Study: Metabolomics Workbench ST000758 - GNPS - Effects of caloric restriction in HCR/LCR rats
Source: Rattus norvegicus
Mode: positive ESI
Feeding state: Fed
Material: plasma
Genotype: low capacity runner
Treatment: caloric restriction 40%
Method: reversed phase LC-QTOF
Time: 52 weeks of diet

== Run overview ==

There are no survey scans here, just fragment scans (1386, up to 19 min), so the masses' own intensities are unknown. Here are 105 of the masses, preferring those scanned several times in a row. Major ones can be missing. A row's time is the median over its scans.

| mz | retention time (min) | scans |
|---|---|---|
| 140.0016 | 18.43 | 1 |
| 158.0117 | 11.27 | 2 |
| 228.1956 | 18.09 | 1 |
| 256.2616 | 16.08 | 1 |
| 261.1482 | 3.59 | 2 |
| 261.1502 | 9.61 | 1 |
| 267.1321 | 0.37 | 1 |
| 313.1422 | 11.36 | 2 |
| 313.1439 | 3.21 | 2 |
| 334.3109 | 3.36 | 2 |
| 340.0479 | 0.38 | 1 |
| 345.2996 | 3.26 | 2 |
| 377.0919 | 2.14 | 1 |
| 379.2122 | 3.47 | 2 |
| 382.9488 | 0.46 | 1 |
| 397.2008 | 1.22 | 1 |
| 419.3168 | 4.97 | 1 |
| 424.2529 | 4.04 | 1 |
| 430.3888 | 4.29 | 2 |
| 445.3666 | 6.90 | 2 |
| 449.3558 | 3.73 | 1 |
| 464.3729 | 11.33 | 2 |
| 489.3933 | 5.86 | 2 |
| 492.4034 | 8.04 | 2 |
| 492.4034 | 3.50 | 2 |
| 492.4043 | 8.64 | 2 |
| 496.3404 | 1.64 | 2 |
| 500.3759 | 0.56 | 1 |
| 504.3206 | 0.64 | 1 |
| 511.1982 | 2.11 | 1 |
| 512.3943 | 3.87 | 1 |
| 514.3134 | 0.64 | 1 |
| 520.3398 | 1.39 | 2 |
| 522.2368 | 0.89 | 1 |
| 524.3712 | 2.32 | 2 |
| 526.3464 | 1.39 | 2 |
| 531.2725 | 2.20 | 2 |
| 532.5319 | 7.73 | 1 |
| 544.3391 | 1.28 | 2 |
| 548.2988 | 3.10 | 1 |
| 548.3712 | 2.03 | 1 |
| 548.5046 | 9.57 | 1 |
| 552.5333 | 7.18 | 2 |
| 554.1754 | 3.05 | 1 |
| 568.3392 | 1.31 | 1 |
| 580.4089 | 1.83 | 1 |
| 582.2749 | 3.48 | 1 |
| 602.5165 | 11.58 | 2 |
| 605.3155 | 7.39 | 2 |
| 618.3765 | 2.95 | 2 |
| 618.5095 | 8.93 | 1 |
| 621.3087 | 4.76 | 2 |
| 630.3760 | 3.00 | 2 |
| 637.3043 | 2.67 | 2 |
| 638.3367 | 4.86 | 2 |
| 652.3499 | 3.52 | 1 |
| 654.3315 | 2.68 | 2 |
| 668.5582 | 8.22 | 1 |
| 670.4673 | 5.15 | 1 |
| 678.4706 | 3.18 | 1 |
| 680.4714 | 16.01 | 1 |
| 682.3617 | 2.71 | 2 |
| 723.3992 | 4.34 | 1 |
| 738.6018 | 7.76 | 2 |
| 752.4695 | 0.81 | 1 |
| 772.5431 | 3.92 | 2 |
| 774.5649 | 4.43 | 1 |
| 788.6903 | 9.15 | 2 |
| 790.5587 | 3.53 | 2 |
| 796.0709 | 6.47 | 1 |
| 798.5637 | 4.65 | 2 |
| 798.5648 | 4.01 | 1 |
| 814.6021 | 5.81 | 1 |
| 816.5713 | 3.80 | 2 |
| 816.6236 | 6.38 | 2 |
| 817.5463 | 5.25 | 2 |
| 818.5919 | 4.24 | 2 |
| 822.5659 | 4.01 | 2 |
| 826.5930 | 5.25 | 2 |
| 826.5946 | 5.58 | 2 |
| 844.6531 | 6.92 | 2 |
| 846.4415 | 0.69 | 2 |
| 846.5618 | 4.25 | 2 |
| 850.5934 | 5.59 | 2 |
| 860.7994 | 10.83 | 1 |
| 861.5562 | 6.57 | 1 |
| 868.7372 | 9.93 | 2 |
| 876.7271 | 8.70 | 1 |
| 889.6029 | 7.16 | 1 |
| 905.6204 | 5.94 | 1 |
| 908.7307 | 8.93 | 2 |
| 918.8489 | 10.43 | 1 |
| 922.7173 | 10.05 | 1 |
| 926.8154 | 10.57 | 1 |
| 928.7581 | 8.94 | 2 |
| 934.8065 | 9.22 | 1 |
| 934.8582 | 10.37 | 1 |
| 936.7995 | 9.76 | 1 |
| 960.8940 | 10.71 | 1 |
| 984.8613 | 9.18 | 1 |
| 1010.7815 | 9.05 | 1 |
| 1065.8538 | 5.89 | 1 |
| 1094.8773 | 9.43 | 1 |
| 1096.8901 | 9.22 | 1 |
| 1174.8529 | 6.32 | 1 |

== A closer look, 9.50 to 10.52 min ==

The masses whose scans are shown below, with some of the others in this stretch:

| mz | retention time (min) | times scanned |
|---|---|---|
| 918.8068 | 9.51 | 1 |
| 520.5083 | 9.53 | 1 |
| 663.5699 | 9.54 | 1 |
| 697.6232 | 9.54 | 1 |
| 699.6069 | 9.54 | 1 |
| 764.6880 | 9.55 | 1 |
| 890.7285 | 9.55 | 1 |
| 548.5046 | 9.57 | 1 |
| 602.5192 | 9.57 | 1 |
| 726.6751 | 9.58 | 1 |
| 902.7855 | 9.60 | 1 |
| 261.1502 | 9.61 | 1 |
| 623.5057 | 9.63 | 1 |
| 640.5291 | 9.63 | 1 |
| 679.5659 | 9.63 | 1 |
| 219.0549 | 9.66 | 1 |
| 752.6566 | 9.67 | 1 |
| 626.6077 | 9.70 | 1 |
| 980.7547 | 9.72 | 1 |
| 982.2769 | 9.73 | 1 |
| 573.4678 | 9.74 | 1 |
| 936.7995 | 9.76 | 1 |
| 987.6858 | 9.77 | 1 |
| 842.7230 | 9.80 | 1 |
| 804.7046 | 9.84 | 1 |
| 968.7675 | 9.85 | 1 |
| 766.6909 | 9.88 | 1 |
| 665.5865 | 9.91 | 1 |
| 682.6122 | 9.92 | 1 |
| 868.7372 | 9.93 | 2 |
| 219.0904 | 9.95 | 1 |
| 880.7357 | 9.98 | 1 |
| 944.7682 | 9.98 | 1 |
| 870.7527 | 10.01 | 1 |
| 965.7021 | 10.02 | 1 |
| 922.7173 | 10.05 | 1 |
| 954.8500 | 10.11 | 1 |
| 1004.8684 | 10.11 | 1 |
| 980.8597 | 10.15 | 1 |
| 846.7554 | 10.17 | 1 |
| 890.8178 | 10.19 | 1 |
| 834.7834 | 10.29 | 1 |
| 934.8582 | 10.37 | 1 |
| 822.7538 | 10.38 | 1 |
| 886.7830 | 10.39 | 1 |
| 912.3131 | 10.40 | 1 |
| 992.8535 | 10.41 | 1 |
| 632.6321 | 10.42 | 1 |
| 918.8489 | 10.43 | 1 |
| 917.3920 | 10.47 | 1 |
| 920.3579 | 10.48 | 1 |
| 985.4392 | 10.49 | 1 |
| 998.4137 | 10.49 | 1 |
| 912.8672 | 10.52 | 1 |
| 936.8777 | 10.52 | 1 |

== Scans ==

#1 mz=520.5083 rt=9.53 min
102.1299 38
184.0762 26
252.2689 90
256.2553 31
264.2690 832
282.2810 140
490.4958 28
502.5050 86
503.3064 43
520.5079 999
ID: The fragments point to ceramide: Cer 18:1;O2/16:0, C34H67NO3, [M+H-H2O]+.
Peak assignments: 252.2689: C17H34N+; 264.2690: C18H34N+; 282.2810: C18H36NO+; 520.5079: C34H66NO2+ precursor

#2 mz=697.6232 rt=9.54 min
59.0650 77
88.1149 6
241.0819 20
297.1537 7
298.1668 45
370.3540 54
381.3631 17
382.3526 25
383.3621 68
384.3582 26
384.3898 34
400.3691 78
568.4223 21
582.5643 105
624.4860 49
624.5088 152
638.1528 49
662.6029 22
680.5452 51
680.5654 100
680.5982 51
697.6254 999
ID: Ion formula probably C45H81N2O3+. Another ion of the same compound would help confirm this.

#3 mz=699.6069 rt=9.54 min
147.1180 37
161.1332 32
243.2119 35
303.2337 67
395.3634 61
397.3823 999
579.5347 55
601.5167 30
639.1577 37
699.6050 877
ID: Tentatively CCC=CCC=CCC=CCC=CCC=CCCCC(=O)OC1CCC2(C)C(=CCC3C2CCC2(C)C(C(C)CCC(CC)C(C)C)CCC32)C1 or a related isomer (C49H78O2, [M+H]+). (p = 0.53).
Peak assignments: 303.2337: C20H31O2+; 397.3823: C29H49+; 699.6050: C49H79O2+ precursor

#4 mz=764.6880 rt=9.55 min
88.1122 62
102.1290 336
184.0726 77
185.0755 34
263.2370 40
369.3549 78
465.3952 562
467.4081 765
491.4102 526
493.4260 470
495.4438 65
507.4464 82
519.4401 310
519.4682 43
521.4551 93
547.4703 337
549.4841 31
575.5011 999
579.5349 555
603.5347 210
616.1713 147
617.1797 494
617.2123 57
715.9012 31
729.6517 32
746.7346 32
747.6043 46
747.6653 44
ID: Low-mass fragments fit 102.1290 C6H16N+, 88.1122 C5H14N+. No formula scored well. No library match.

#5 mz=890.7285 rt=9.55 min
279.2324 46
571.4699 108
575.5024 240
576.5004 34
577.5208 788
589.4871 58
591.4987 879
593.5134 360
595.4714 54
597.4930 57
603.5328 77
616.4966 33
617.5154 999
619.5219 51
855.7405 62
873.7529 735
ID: Ion formula probably C57H96NO6+.
Peak assignments: 279.2324: C18H31O2+; 575.5024: C37H67O4+; 577.5208: C37H69O4+; 591.4987: C37H67O5+; 593.5134: C37H69O5+; 595.4714: C39H63O4+; 603.5328: C39H71O4+; 617.5154: C39H69O5+

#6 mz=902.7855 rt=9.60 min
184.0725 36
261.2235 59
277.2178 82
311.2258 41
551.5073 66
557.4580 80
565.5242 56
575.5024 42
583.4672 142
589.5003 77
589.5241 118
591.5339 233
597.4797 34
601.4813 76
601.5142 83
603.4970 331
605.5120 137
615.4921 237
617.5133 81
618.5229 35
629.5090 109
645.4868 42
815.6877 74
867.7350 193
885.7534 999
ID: Ion formula probably C56H104NO7+.
Peak assignments: 261.2235: C18H29O+; 277.2178: C18H29O2+; 551.5073: C35H67O4+; 557.4580: C36H61O4+; 575.5024: C37H67O4+; 589.5241: C38H69O4+; 591.5339: C38H71O4+; 601.4813: C38H65O5+; 603.4970: C38H67O5+; 605.5120: C38H69O5+; 617.5133: C39H69O5+; 885.7534: C56H101O7+ (NH3 lost)

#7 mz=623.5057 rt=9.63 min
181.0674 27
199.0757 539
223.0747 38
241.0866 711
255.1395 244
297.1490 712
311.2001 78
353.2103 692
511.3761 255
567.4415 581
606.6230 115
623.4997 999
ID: Tentative formulas, best first: C41H67O4+, score 0.14. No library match.

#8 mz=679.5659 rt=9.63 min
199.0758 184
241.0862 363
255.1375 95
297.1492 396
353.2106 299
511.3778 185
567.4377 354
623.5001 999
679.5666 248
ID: Tentative formulas, best first: C38H80O7P+, score 0.15. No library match.

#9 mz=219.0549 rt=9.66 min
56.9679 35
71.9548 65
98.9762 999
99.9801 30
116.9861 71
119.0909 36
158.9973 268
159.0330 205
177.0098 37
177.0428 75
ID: Reads as metal adduct ion. (p = 0.60)

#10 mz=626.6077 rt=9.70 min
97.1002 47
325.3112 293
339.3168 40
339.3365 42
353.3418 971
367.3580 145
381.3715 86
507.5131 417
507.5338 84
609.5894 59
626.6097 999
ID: Tentative formulas, best first: C39H80NO4+, score 0.82. If right, neutral C39H76O4, [M+NH4]+. If C39H80NO4+: fragment formulas: 507.5131 C34H67O2+, 381.3715 C25H49O2+, 367.3580 C24H47O2+, 353.3418 C23H45O2+, 325.3112 C21H41O2+. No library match.

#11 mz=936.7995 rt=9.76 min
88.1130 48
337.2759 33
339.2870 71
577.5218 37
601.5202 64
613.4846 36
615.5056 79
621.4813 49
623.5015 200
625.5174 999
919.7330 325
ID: C60H106NO6+; most likely C60H102O6 as [M+NH4]+. No structure assigned. (p = 0.80).
Peak assignments: 601.5202: C39H69O4+; 623.5015: C41H67O4+; 625.5174: C41H69O4+

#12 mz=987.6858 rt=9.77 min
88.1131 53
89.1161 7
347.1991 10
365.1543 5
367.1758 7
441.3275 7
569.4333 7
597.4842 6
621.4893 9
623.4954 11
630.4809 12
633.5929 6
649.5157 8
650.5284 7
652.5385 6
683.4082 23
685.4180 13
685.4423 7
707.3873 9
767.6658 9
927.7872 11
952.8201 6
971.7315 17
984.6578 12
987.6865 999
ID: Ion formula probably C63H96KO6+. Another ion of the same compound would help confirm this.

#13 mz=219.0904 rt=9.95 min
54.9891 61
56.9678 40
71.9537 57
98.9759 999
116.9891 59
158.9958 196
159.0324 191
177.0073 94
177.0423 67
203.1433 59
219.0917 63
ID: Reads as metal adduct ion. (p = 0.71)

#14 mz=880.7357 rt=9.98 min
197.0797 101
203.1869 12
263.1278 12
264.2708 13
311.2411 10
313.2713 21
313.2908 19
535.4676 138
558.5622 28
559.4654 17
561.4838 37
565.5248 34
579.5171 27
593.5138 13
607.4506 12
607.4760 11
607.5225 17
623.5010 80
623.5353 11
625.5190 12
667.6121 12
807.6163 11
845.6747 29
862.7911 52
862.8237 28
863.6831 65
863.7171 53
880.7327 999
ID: Losses from the precursor: NH3 to 863.7171. No formula scored well. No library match.

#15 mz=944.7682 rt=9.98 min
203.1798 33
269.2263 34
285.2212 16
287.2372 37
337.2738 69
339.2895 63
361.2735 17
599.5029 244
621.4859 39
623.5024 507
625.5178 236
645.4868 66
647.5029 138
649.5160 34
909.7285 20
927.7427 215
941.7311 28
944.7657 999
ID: Lipid: TG 58:10 (C61H98O6, [M+NH4]+). Only the total of carbons and double bonds is known.
Peak assignments: 203.1798: C15H23+; 269.2263: C20H29+; 287.2372: C20H31O+; 337.2738: C21H37O3+; 339.2895: C21H39O3+; 599.5029: C39H67O4+; 621.4859: C41H65O4+; 623.5024: C41H67O4+; 625.5178: C41H69O4+; 645.4868: C43H65O4+; 647.5029: C43H67O4+; 927.7427: C61H99O6+ (NH3 lost); 944.7657: C61H102NO6+ precursor

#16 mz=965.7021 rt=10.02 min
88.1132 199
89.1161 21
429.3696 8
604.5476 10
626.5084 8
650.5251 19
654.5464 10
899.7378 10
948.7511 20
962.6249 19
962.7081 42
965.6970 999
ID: Appears at about the same time as scan 15, and the two masses fit one molecule, C61H98O6, as [M+NH4]+ there and [M+K]+ here. So this ion is probably C61H98KO6+.

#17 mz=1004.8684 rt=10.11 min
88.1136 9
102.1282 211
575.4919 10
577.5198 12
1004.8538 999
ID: Ion formula probably C65H114NO6+. (p = 0.80).
Peak assignments: 577.5198: C37H69O4+

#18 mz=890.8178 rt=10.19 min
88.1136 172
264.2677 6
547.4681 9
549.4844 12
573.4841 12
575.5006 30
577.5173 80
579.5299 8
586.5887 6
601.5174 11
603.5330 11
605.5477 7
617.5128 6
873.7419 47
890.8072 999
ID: Ion formula C56H108NO6+; adduct and structure open. A better scan would help confirm this.

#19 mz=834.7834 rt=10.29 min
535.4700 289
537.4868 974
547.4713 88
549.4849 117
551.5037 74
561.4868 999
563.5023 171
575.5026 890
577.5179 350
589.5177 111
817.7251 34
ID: No formula scored well. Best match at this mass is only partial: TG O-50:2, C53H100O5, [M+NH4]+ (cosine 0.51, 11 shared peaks).

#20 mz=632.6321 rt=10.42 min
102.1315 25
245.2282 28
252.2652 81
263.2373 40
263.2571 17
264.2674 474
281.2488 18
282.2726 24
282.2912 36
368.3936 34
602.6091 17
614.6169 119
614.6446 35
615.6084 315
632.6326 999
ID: Ion formula probably C42H82NO2+.

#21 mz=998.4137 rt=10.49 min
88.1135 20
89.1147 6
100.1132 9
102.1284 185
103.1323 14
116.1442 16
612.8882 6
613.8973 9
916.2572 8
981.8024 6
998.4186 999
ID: Low-mass fragments fit 116.1442 C7H18N+, 102.1284 C6H16N+, 100.1132 C6H14N+. No formula scored well. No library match.

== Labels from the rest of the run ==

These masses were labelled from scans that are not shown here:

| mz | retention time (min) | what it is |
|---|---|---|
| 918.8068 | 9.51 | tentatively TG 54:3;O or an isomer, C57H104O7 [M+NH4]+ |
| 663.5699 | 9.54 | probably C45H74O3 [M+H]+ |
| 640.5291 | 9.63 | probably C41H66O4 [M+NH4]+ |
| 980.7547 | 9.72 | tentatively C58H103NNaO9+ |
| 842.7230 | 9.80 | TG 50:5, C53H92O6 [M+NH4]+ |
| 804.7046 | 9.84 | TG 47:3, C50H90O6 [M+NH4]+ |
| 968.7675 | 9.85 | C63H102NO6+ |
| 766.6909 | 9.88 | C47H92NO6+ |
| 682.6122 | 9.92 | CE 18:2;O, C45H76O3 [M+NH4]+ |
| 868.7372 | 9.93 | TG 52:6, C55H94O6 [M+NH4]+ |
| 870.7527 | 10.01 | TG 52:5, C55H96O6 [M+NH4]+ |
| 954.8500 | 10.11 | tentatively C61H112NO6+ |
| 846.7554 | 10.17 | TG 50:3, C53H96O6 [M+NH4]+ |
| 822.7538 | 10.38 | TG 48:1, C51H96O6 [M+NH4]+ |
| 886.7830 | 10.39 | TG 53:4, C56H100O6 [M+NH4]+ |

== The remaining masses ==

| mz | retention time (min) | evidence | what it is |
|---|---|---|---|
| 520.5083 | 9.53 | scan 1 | Cer 18:1;O2/16:0, C34H67NO3 [M+H-H2O]+ |
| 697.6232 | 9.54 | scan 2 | tentatively C45H81N2O3+ |
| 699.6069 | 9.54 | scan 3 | tentatively CCC=CCC=CCC=CCC=CCC=CCCCC(=O)OC1CCC2(C)C(=CCC3C2CCC2(C)C(C(C)CCC(CC)C(C)C)CCC32)C1 or an isomer, C49H78O2 [M+H]+ |
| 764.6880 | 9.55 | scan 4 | not assigned |
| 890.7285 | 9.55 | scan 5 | tentatively C57H96NO6+ |
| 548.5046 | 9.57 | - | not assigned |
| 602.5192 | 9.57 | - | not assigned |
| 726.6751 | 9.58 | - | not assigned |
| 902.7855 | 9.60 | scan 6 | tentatively C56H104NO7+ |
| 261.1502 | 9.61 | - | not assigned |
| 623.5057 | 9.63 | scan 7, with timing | probably [M+H]+ of the molecule that gives 640.5291 (C41H66O4) |
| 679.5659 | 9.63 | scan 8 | not assigned |
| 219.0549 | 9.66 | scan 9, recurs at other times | probably a metal adduct ion (perhaps background, or a peak's tail) |
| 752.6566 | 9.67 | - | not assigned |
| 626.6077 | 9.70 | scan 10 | not assigned |
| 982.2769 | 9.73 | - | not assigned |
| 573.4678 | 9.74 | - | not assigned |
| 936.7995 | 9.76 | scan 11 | probably C60H102O6 [M+NH4]+ |
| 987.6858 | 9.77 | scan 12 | tentatively C63H96KO6+ |
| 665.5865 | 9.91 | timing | probably [M+H]+ of the molecule that gives 682.6122 (CE 18:2;O) |
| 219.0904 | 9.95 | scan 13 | probably a metal adduct ion |
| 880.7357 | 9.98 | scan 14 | not assigned |
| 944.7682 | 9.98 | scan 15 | TG 58:10, C61H98O6 [M+NH4]+ |
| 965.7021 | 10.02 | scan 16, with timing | probably [M+K]+ of the molecule that gives 944.7682 (TG 58:10) |
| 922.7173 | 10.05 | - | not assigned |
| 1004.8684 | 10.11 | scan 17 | tentatively C65H114NO6+ |
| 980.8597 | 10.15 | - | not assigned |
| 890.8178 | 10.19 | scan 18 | probably C56H108NO6+ |
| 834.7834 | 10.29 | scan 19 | not assigned |
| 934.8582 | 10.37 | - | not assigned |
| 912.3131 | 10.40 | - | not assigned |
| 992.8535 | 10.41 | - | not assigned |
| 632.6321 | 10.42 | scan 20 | tentatively C42H82NO2+ |
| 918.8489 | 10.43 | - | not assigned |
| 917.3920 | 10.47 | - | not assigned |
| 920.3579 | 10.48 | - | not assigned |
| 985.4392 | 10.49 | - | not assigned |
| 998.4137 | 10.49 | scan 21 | not assigned |
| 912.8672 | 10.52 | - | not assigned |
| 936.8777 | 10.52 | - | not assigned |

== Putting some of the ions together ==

- At 9.63 min, 2 masses probably come from one molecule, C41H66O4: 640.5291 [M+NH4]+ and 623.5057 [M+H]+.
- At 9.92 min, 2 masses probably come from one molecule, CE 18:2;O (C45H76O3): 682.6122 [M+NH4]+ and 665.5865 [M+H]+.
- At 9.98 min, 2 masses probably come from one molecule, TG 58:10 (C61H98O6): 944.7682 [M+NH4]+ and 965.7021 [M+K]+.